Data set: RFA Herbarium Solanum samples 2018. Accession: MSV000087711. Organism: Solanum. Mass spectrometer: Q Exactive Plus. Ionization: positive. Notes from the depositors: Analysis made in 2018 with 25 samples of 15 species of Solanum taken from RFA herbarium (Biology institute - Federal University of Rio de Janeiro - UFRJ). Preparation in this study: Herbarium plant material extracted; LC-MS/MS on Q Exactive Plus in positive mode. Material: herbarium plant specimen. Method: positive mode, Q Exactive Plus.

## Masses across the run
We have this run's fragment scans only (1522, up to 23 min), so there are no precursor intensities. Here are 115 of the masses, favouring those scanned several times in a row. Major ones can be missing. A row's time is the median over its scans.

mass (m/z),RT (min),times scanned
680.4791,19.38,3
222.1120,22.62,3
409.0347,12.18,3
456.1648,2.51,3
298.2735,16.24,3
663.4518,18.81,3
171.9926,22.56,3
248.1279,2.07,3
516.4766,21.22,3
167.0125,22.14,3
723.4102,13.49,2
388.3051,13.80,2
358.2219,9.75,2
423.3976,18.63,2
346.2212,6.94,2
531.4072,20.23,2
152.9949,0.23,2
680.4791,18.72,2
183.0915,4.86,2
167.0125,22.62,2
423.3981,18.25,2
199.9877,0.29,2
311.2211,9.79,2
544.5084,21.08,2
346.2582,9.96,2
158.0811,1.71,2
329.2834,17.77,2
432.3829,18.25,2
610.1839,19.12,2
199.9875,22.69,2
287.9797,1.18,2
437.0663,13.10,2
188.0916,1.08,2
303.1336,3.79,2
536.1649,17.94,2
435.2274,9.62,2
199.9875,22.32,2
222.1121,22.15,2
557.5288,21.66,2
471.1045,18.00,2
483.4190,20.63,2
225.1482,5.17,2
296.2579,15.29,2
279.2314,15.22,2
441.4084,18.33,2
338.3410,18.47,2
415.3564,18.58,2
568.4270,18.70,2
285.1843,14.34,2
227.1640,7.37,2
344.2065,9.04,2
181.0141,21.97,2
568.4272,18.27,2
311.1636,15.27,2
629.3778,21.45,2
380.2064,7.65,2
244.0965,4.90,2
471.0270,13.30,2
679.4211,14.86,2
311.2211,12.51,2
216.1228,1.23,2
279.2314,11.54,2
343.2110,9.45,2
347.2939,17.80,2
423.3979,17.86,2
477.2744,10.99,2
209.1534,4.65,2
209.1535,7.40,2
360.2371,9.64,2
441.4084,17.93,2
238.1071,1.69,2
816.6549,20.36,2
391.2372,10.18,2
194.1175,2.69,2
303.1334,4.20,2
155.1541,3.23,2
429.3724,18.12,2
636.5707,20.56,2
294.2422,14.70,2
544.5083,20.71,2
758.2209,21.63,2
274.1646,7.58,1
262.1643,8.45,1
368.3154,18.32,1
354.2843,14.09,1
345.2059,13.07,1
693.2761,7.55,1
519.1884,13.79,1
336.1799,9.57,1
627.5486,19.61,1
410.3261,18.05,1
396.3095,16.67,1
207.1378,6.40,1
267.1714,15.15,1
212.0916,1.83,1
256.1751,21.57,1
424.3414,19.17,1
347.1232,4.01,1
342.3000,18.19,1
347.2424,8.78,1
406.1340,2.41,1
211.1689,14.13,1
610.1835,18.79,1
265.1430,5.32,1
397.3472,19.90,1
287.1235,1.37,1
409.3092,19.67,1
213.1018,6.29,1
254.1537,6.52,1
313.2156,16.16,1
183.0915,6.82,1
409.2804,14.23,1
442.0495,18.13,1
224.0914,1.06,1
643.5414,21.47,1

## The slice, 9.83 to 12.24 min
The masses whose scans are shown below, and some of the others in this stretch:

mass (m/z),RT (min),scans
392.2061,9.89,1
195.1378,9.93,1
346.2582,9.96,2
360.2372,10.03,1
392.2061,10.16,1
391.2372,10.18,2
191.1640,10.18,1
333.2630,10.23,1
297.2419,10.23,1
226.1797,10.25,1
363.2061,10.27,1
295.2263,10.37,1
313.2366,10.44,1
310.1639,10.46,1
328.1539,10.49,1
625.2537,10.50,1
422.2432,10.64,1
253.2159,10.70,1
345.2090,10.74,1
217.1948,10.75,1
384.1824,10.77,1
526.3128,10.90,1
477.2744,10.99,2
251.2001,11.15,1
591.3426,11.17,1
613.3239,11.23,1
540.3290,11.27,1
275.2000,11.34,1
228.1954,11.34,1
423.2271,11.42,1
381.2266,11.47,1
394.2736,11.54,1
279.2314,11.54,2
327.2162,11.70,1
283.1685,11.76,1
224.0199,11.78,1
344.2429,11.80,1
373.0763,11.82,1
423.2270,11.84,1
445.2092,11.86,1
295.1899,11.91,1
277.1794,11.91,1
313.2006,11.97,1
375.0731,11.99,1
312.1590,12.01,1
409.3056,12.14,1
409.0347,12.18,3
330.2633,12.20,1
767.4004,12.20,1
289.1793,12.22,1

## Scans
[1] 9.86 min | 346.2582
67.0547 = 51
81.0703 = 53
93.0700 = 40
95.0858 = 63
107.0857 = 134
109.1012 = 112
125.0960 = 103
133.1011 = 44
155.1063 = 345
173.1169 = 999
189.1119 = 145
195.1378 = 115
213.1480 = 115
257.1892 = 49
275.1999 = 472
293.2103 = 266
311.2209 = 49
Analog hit: FA 18:1;O3 | [M+NH4]+ | delta -2.0157 | -H2. Likely C18H32O5, observed as [M+NH4]+. Treat the relationship as a lead only.
Peak formulas, by exact mass:
- 311.2209 C18H31O4+ (H2O + NH3 lost)
- 293.2103 C18H29O3+ (2 H2O + NH3 lost)
- 275.1999 C18H27O2+
- 257.1892 C18H25O+
- 213.1480 C12H21O3+
- 173.1169 C9H17O3+
- 155.1063 C9H15O2+
- 133.1011 C10H13+
- 125.0960 C8H13O+
- 109.1012 C8H13+
- 107.0857 C8H11+

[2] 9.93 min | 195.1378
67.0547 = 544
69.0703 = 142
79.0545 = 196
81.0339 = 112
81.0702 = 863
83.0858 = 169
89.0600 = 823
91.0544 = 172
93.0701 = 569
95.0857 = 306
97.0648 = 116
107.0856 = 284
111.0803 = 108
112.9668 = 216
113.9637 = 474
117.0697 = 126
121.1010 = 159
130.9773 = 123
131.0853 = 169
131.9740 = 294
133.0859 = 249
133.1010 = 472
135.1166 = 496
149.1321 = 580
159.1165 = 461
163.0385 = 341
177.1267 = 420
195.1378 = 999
Composition C12H19O2+; not identified further. Confidence 1.00.
Peak formulas, by exact mass:
- 195.1378 precursor
- 177.1267 C12H17O+ (H2O lost)
- 159.1165 C12H15+ (2 H2O lost)
- 149.1321 C11H17+ (CH2O2 lost)
- 135.1166 C10H15+ (C2H4O2 lost)
- 133.1010 C10H13+ (C2H6O2 lost)
- 131.0853 C10H11+
- 121.1010 C9H13+ (C3H6O2 lost)
- 117.0697 C9H9+
- 111.0803 C7H11O+ (C5H8O lost)
- 107.0856 C8H11+ (C4H8O2 lost)
- 97.0648 C6H9O+ (C6H10O lost)
- 95.0857 C7H11+
- 93.0701 C7H9+
- 91.0544 C7H7+
- 83.0858 C6H11+
- 81.0702 C6H9+
- 81.0339 C5H5O+
- 79.0545 C6H7+
- 69.0703 C5H9+
- 67.0547 C5H7+

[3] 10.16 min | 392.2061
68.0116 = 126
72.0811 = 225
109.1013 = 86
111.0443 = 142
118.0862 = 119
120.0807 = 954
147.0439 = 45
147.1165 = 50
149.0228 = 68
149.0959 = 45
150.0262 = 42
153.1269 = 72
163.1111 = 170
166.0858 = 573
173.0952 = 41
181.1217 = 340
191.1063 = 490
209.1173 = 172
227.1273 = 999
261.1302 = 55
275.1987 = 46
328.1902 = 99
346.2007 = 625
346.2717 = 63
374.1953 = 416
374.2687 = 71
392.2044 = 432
Likely formula C21H29NO6 ([M+H]+, ion C21H30NO6+). Confidence 0.98. Class: Carboxylic acids and derivatives.
Structure candidates for C21H29NO6 [M+H]+, most likely first:
- O=C(O)CCCCCCCC(=O)CCC(=O)NC(Cc1ccccc1)C(=O)O (in silico): 0.12
- none of these: 0.88
Peak formulas, by exact mass:
- 392.2044 precursor
- 374.1953 C21H28NO5+ (H2O lost)
- 346.2007 C20H28NO4+ (CH2O2 lost)
- 328.1902 C20H26NO3+ (CH2O2 + H2O lost)
- 227.1273 C12H19O4+
- 209.1173 C12H17O3+
- 191.1063 C12H15O2+
- 181.1217 C11H17O2+
- 173.0952 C12H13O+
- 166.0858 C9H12NO2+
- 163.1111 C11H15O+
- 153.1269 C10H17O+
- 149.0959 C10H13O+
- 149.0228 C8H5O3+
- 147.1165 C11H15+
- 147.0439 C9H7O2+
- 120.0807 C8H10N+
- 118.0862 C5H12NO2+
- 111.0443 C6H7O2+
- 109.1013 C8H13+
- 72.0811 C4H10N+

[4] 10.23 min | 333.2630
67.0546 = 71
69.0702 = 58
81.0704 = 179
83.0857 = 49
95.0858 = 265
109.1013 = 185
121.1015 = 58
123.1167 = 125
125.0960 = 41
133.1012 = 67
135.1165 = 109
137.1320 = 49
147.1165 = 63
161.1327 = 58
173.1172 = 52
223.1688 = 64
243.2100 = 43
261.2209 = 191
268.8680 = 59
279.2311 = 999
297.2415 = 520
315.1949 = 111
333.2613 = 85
Likely formula C18H36O5 ([M+H]+, ion C18H37O5+). Confidence 0.95. Class: Fatty Acyls.
Peak formulas, by exact mass:
- 333.2613 precursor
- 297.2415 C18H33O3+ (2 H2O lost)
- 279.2311 C18H31O2+ (3 H2O lost)
- 261.2209 C18H29O+
- 243.2100 C18H27+
- 173.1172 C9H17O3+
- 161.1327 C12H17+
- 147.1165 C11H15+
- 137.1320 C10H17+
- 135.1165 C10H15+
- 133.1012 C10H13+
- 125.0960 C8H13O+
- 123.1167 C9H15+
- 121.1015 C9H13+
- 109.1013 C8H13+
- 95.0858 C7H11+
- 83.0857 C6H11+
- 81.0704 C6H9+
- 69.0702 C5H9+
- 67.0546 C5H7+

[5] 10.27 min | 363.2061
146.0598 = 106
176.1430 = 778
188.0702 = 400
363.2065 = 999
Tentative composition C23H27N2O2+. Confidence 0.83.
Peak formulas, by exact mass:
- 363.2065 precursor
- 188.0702 C11H10NO2+
- 176.1430 C12H18N+
- 146.0598 C9H8NO+

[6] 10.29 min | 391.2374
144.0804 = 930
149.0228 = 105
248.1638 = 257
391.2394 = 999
Tentative composition C25H31N2O2+. Confidence 0.87.
Structure candidates for C25H30N2O2 [M+H]+, most likely first:
- CC1=CCCC2(C)CC3OC(=O)C(CNCCc4c[nH]c5ccccc45)C3C=C12: 0.25
- none of these: 0.75
Peak formulas, by exact mass:
- 391.2394 precursor
- 248.1638 C15H22NO2+
- 144.0804 C10H10N+

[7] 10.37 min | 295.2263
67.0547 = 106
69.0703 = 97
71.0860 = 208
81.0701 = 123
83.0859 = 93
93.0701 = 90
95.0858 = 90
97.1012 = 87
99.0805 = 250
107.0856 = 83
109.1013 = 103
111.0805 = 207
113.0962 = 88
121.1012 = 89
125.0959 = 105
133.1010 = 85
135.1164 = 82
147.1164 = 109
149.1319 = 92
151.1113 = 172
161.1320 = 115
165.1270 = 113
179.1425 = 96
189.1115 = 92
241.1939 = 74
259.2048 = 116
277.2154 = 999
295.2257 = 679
Likely formula C18H30O3 ([M+H]+, ion C18H31O3+). Confidence 0.95. Class: Fatty Acyls.
Peak formulas, by exact mass:
- 295.2257 precursor
- 277.2154 C18H29O2+ (H2O lost)
- 259.2048 C18H27O+ (2 H2O lost)
- 241.1939 C18H25+ (3 H2O lost)
- 179.1425 C12H19O+
- 165.1270 C11H17O+
- 161.1320 C12H17+
- 151.1113 C10H15O+
- 149.1319 C11H17+
- 147.1164 C11H15+
- 135.1164 C10H15+
- 133.1010 C10H13+
- 125.0959 C8H13O+
- 121.1012 C9H13+
- 113.0962 C7H13O+
- 111.0805 C7H11O+
- 109.1013 C8H13+
- 107.0856 C8H11+
- 99.0805 C6H11O+
- 97.1012 C7H13+
- 95.0858 C7H11+
- 93.0701 C7H9+
- 83.0859 C6H11+
- 81.0701 C6H9+
- 71.0860 C5H11+
- 69.0703 C5H9+
- 67.0547 C5H7+

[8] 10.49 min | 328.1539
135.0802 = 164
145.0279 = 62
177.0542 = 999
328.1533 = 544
Composition C19H22NO4+; not identified further. Confidence 1.00. Class: Phenols.
Peak formulas, by exact mass:
- 328.1533 precursor
- 177.0542 C10H9O3+
- 145.0279 C9H5O2+
- 135.0802 C9H11O+

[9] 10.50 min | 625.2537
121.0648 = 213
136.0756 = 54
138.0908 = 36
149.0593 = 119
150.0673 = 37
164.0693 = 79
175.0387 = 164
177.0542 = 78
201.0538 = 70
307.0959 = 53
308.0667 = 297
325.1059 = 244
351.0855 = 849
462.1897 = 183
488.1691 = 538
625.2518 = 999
[M+H]+ of C36H36N2O8; probably Grossamide or its isomer, COc1cc(C2Oc3c(OC)cc(C=CC(=O)NCCc4ccc(O)cc4)cc3C2C(=O)NCCc2ccc(O)cc2)ccc1O or a near isomer. Confidence 0.84.
Structure candidates for C36H36N2O8 [M+H]+, most likely first:
- Grossamide or its isomer, COc1cc(C2Oc3c(OC)cc(C=CC(=O)NCCc4ccc(O)cc4)cc3C2C(=O)NCCc2ccc(O)cc2)ccc1O: 0.36
- COc1cc(C=C(C(=O)NCCc2ccc(O)cc2)C(=Cc2ccc(O)c(OC)c2)C(=O)NCCc2ccc(O)cc2)ccc1O: 0.05
- COc1cc(O)cc(C2Oc3c(OC)cc(C=CC(=O)NCCc4ccc(O)cc4)cc3C2C(=O)NCCc2ccc(O)cc2)c1: 0.03
- none of these: 0.56
Peak formulas, by exact mass:
- 625.2518 precursor
- 488.1691 C28H26NO7+
- 462.1897 C27H28NO6+
- 351.0855 C20H15O6+
- 325.1059 C19H17O5+
- 308.0667 C18H12O5+•
- 307.0959 C19H15O4+
- 201.0538 C12H9O3+
- 177.0542 C10H9O3+
- 175.0387 C10H7O3+
- 149.0593 C9H9O2+
- 138.0908 C8H12NO+
- 136.0756 C8H10NO+
- 121.0648 C8H9O+

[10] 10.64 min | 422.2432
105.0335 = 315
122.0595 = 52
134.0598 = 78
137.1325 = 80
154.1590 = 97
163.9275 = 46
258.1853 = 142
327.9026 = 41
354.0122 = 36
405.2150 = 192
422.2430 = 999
Composition C25H32N3O3+; not identified further. Confidence 0.95. Class: Benzene and substituted derivatives.
Peak formulas, by exact mass:
- 422.2430 precursor
- 258.1853 C17H24NO+
- 154.1590 C10H20N+
- 137.1325 C10H17+
- 134.0598 C8H8NO+
- 122.0595 C7H8NO+
- 105.0335 C7H5O+

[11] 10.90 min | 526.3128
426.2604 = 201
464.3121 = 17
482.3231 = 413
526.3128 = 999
Tentative composition C29H45NNaO6+. Confidence 0.80.
Peak formulas, by exact mass:
- 526.3128 precursor
- 482.3231 C28H45NNaO4+ (CO2 lost)
- 464.3121 C28H43NNaO3+ (CH2O3 lost)
- 426.2604 C24H37NNaO4+

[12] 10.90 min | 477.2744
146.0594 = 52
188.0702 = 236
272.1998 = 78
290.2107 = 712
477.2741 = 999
Likely formula C29H36N2O4 ([M+H]+, ion C29H37N2O4+). Confidence 0.78.
Peak formulas, by exact mass:
- 477.2741 precursor
- 290.2107 C18H28NO2+
- 272.1998 C18H26NO+
- 188.0702 C11H10NO2+
- 146.0594 C9H8NO+

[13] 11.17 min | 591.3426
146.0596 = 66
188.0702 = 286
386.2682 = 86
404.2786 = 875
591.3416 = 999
Likely formula C35H46N2O6 ([M+H]+, ion C35H47N2O6+). Confidence 0.76.
Peak formulas, by exact mass:
- 591.3416 precursor
- 404.2786 C24H38NO4+
- 386.2682 C24H36NO3+
- 188.0702 C11H10NO2+
- 146.0596 C9H8NO+

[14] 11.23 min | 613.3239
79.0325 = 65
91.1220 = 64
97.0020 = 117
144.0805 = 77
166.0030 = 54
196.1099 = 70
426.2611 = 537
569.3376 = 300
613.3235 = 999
Elutes with scan 13, and the two masses fit one molecule, C35H46N2O6, as [M+H]+ there and [M+Na]+ here. That would make the ion C35H46N2NaO6+.
Peak formulas, by exact mass:
- 613.3235 precursor
- 426.2611 C24H37NNaO4+
- 196.1099 C12H15NNa+
- 144.0805 C10H10N+

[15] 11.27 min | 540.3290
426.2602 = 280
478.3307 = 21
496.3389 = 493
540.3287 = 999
Tentative composition C30H47NNaO6+. Another ion of the same compound would help confirm this. Confidence 0.67.
Peak formulas, by exact mass:
- 540.3287 precursor
- 496.3389 C29H47NNaO4+ (CO2 lost)
- 426.2602 C24H37NNaO4+

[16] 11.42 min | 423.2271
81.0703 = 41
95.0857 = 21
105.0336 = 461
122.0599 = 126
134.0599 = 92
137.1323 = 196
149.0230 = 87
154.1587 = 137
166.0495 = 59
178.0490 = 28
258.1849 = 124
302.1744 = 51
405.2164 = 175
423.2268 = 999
Likely formula C25H30N2O4 ([M+H]+, ion C25H31N2O4+). Confidence 0.97. Class: Benzene and substituted derivatives.
Peak formulas, by exact mass:
- 423.2268 precursor
- 405.2164 C25H29N2O3+ (H2O lost)
- 302.1744 C18H24NO3+
- 258.1849 C17H24NO+
- 178.0490 C9H8NO3+
- 166.0495 C8H8NO3+
- 154.1587 C10H20N+
- 149.0230 C8H5O3+
- 137.1323 C10H17+
- 134.0599 C8H8NO+
- 122.0599 C7H8NO+
- 105.0336 C7H5O+
- 95.0857 C7H11+
- 81.0703 C6H9+

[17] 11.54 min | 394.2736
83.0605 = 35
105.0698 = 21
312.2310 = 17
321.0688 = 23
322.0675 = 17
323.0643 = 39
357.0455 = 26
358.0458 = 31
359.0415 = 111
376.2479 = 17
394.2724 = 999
Low-mass fragments fit 105.0698 C8H9+, 83.0605 C4H7N2+.

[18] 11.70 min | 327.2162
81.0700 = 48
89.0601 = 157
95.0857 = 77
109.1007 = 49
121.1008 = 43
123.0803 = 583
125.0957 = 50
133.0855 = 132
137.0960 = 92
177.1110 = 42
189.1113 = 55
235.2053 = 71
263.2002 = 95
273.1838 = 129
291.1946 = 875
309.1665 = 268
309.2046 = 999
Likely formula C18H30O5 ([M+H]+, ion C18H31O5+). Confidence 0.77.
Peak formulas, by exact mass:
- 291.1946 C18H27O3+ (2 H2O lost)
- 273.1838 C18H25O2+ (3 H2O lost)
- 263.2002 C17H27O2+ (CH2O2 + H2O lost)
- 235.2053 C16H27O+ (C2H4O4 lost)
- 189.1113 C9H17O4+
- 137.0960 C9H13O+
- 125.0957 C8H13O+
- 123.0803 C8H11O+
- 121.1008 C9H13+
- 109.1007 C8H13+
- 95.0857 C7H11+
- 81.0700 C6H9+

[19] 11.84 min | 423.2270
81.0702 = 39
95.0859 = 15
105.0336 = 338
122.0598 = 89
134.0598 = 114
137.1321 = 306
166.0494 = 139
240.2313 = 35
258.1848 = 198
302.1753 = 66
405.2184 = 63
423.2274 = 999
Likely formula C25H30N2O4 ([M+H]+, ion C25H31N2O4+). Confidence 0.93. Class: Benzene and substituted derivatives.
Peak formulas, by exact mass:
- 423.2274 precursor
- 302.1753 C18H24NO3+
- 258.1848 C17H24NO+
- 166.0494 C8H8NO3+
- 137.1321 C10H17+
- 134.0598 C8H8NO+
- 122.0598 C7H8NO+
- 105.0336 C7H5O+
- 95.0859 C7H11+
- 81.0702 C6H9+

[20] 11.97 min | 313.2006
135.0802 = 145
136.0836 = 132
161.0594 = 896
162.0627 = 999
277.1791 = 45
Tentative composition C17H29O5+.

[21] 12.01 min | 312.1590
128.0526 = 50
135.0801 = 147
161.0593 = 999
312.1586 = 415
Composition C19H22NO3+; not identified further. Confidence 0.95.
Peak formulas, by exact mass:
- 312.1586 precursor
- 161.0593 C10H9O2+
- 135.0801 C9H11O+

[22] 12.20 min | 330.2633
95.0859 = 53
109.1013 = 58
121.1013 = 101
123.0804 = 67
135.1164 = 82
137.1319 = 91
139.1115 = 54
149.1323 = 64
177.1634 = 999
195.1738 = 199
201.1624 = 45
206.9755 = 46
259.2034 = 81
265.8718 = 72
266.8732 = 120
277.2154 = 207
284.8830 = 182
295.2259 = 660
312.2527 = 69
Likely formula C18H32O4 ([M+NH4]+, ion C18H36NO4+). Confidence 0.96.
Peak formulas, by exact mass:
- 312.2527 C18H34NO3+ (H2O lost)
- 295.2259 C18H31O3+ (H2O + NH3 lost)
- 277.2154 C18H29O2+ (2 H2O + NH3 lost)
- 195.1738 C13H23O+
- 177.1634 C13H21+
- 149.1323 C11H17+
- 139.1115 C9H15O+
- 137.1319 C10H17+
- 135.1164 C10H15+
- 123.0804 C8H11O+
- 121.1013 C9H13+
- 109.1013 C8H13+
- 95.0859 C7H11+

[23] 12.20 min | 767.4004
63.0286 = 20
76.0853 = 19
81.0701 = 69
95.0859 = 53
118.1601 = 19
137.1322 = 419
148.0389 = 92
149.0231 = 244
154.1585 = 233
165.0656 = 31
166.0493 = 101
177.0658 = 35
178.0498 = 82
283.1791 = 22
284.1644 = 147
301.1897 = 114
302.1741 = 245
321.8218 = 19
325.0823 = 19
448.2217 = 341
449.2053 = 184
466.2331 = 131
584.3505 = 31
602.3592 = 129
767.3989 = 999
Likely formula C44H54N4O8 ([M+H]+, ion C44H55N4O8+). Confidence 0.79.
Peak formulas, by exact mass:
- 767.3989 precursor
- 602.3592 C36H48N3O5+
- 584.3505 C41H46NO2+
- 466.2331 C26H32N3O5+
- 449.2053 C26H29N2O5+
- 448.2217 C26H30N3O4+
- 325.0823 C17H13N2O5+
- 302.1741 C18H24NO3+
- 284.1644 C18H22NO2+
- 178.0498 C9H8NO3+
- 177.0658 C9H9N2O2+
- 166.0493 C8H8NO3+
- 165.0656 C8H9N2O2+
- 154.1585 C10H20N+
- 149.0231 C8H5O3+
- 148.0389 C8H6NO2+
- 137.1322 C10H17+
- 95.0859 C7H11+
- 81.0701 C6H9+

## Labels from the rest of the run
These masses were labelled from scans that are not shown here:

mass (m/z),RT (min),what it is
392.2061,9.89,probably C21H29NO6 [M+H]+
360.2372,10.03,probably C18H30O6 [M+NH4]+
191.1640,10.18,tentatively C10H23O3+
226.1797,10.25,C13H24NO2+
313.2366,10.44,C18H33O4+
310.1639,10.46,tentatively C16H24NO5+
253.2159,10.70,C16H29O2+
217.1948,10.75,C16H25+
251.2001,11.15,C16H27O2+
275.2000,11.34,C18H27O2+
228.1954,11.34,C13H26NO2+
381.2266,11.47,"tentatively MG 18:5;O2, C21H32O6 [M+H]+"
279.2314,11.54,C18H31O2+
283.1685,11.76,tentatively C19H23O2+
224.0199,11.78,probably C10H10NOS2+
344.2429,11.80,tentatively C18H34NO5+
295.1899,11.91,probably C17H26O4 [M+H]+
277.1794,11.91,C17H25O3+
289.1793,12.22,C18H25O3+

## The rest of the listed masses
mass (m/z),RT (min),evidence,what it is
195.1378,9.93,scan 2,C12H19O2+
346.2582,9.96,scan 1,probably C18H32O5 [M+NH4]+
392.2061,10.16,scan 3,probably C21H29NO6 [M+H]+
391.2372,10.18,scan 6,tentatively C25H31N2O2+
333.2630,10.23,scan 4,probably C18H36O5 [M+H]+
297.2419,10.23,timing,probably [M+H-2H2O]+ of the molecule that gives 333.2630 (C18H36O5)
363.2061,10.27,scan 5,tentatively C23H27N2O2+
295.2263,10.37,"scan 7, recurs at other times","probably C18H30O3 [M+H]+ (perhaps background, or a peak's tail)"
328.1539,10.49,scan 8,C19H22NO4+
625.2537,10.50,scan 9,"likely Grossamide or its isomer, C36H36N2O8 [M+H]+"
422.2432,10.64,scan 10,C25H32N3O3+
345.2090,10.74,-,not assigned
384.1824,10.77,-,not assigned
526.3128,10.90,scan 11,tentatively C29H45NNaO6+
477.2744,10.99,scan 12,probably C29H36N2O4 [M+H]+
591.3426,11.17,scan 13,probably C35H46N2O6 [M+H]+
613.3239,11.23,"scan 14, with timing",probably [M+Na]+ of the molecule that gives 591.3426 (C35H46N2O6)
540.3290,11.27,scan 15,tentatively C30H47NNaO6+
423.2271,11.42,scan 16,probably C25H30N2O4 [M+H]+
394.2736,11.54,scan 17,not assigned
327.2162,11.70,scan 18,probably C18H30O5 [M+H]+
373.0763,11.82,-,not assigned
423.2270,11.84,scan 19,probably C25H30N2O4 [M+H]+
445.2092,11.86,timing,probably [M+Na]+ of the molecule that gives 423.2270 (C25H30N2O4)
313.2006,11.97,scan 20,tentatively C17H29O5+
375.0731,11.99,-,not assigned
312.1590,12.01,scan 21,C19H22NO3+
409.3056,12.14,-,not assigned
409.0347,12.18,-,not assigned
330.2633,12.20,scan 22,probably C18H32O4 [M+NH4]+
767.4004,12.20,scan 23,probably C44H54N4O8 [M+H]+

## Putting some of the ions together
- At 10.23 min, 2 masses probably come from one molecule, C18H36O5: 333.2630 [M+H]+ and 297.2419 [M+H-2H2O]+.
- At 11.17 min, 2 masses probably come from one molecule, C35H46N2O6: 591.3426 [M+H]+ and 613.3239 [M+Na]+.
- At 11.84 min, 2 masses probably come from one molecule, C25H30N2O4: 423.2270 [M+H]+ and 445.2092 [M+Na]+.